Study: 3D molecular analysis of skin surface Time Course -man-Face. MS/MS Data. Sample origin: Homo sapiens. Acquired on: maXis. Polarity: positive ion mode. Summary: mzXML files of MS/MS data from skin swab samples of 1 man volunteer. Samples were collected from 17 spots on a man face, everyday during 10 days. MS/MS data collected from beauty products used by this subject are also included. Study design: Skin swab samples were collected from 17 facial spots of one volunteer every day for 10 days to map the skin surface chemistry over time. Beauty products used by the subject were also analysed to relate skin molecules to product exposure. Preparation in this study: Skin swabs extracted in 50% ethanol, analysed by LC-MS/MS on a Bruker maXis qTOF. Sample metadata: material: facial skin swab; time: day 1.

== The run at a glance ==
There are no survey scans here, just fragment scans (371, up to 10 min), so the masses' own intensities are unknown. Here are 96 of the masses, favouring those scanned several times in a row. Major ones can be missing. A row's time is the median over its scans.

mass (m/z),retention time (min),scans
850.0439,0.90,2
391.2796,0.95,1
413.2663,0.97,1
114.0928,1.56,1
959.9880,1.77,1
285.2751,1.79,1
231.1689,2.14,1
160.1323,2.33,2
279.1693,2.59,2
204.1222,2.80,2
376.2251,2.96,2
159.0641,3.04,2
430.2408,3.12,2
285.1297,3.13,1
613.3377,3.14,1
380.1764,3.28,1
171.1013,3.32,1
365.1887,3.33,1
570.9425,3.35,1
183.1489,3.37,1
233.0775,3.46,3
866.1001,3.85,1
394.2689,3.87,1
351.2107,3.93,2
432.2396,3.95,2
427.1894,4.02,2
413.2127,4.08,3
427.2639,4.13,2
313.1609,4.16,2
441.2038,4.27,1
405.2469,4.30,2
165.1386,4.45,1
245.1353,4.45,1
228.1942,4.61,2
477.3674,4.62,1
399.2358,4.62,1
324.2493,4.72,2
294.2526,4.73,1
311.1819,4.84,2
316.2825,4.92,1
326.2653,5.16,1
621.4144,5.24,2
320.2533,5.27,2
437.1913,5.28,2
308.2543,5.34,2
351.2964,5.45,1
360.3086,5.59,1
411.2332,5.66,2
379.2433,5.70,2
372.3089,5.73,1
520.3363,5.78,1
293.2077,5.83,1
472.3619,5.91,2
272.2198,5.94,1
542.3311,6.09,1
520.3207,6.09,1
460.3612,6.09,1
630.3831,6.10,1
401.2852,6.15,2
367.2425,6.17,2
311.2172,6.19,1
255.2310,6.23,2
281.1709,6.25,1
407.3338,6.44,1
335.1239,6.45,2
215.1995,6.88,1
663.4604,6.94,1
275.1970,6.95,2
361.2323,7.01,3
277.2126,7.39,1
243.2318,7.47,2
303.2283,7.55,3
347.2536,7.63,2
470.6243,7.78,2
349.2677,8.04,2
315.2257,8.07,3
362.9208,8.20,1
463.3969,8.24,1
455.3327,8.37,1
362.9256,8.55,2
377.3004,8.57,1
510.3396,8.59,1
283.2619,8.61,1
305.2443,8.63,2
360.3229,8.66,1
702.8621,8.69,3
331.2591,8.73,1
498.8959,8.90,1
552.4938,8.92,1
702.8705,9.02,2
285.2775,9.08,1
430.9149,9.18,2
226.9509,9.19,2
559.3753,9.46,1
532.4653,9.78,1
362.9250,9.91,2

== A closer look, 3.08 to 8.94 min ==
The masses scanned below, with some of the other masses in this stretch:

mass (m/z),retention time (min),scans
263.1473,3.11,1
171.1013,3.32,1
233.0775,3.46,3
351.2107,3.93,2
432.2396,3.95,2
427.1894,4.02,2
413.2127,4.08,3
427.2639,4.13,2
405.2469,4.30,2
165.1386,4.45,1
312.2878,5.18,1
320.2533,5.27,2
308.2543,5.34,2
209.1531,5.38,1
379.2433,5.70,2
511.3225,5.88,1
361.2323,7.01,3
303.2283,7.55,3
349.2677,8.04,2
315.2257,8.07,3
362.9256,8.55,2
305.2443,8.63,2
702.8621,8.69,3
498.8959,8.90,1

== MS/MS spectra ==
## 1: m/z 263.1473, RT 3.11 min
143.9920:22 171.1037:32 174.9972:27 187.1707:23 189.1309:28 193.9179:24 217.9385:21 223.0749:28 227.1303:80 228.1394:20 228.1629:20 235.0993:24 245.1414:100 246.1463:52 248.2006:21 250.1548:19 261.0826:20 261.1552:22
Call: Best ion formula, uncertain: C12H23O6+. Some main peaks are unassigned, so the spectrum may be mixed.

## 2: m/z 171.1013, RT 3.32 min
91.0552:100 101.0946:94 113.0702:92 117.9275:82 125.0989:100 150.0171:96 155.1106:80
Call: Best ion formula, uncertain: C9H15O3+. Another ion of the same compound would help confirm this.

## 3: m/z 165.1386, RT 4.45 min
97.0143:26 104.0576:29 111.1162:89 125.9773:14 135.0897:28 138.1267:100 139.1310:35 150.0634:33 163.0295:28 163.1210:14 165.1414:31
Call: Best ion formula, uncertain: C10H17N2+. This spectrum alone may not be enough to confirm it.

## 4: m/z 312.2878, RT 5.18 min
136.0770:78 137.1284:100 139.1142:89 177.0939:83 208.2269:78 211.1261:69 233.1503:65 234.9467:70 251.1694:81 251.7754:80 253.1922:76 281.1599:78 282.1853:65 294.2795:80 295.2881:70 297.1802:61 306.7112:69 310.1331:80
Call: Best ion formula, uncertain: C19H38NO2+. This scan alone may not settle the call. Some main peaks are unassigned, so the spectrum may be mixed.

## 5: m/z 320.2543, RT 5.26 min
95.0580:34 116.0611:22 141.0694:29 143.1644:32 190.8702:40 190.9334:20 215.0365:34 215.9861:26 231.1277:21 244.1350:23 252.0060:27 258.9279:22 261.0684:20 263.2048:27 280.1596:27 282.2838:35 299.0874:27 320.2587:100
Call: Best ion formula, uncertain: C18H35NNaO2+. Another ion of the same compound would help confirm this. Some main peaks are unassigned, so the spectrum may be mixed.

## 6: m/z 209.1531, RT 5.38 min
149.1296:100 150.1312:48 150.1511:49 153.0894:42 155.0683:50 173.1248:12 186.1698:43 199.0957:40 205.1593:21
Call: Best ion formula, uncertain: C13H21O2+. This scan alone may not settle the call. Some main peaks are unassigned, so the spectrum may be mixed.

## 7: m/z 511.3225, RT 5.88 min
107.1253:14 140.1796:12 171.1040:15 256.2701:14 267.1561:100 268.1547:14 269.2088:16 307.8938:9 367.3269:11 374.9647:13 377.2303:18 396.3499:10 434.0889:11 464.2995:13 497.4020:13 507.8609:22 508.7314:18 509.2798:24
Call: Best ion formula, uncertain: C26H48NaO8+. Another ion of the same compound would help confirm this. Some main peaks are unassigned, so the spectrum may be mixed.

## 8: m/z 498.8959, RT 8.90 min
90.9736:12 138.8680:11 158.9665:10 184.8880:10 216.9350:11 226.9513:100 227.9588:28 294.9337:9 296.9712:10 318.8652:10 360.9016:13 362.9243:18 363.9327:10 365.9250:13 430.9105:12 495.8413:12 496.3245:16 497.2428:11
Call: Reads as inorganic or metal-containing ion.

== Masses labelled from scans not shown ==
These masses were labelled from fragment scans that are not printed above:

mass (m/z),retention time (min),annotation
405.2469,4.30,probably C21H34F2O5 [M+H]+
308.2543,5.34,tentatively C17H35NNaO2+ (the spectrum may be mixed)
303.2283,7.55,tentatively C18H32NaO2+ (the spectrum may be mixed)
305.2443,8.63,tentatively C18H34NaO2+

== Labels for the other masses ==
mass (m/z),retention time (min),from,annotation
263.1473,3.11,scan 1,tentatively C12H23O6+ (the spectrum may be mixed)
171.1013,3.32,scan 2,tentatively C9H15O3+
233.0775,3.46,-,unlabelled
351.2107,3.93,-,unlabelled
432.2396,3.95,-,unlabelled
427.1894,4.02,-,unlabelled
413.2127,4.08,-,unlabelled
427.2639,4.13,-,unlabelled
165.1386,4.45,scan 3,tentatively C10H17N2+
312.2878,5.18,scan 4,tentatively C19H38NO2+ (the spectrum may be mixed)
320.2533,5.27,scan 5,tentatively C18H35NNaO2+ (the spectrum may be mixed)
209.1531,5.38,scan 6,tentatively C13H21O2+ (the spectrum may be mixed)
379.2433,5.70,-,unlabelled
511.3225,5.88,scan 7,tentatively C26H48NaO8+ (the spectrum may be mixed)
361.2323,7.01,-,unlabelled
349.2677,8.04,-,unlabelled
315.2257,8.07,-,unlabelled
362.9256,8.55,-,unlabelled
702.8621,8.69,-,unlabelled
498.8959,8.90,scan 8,probably an inorganic or metal-containing ion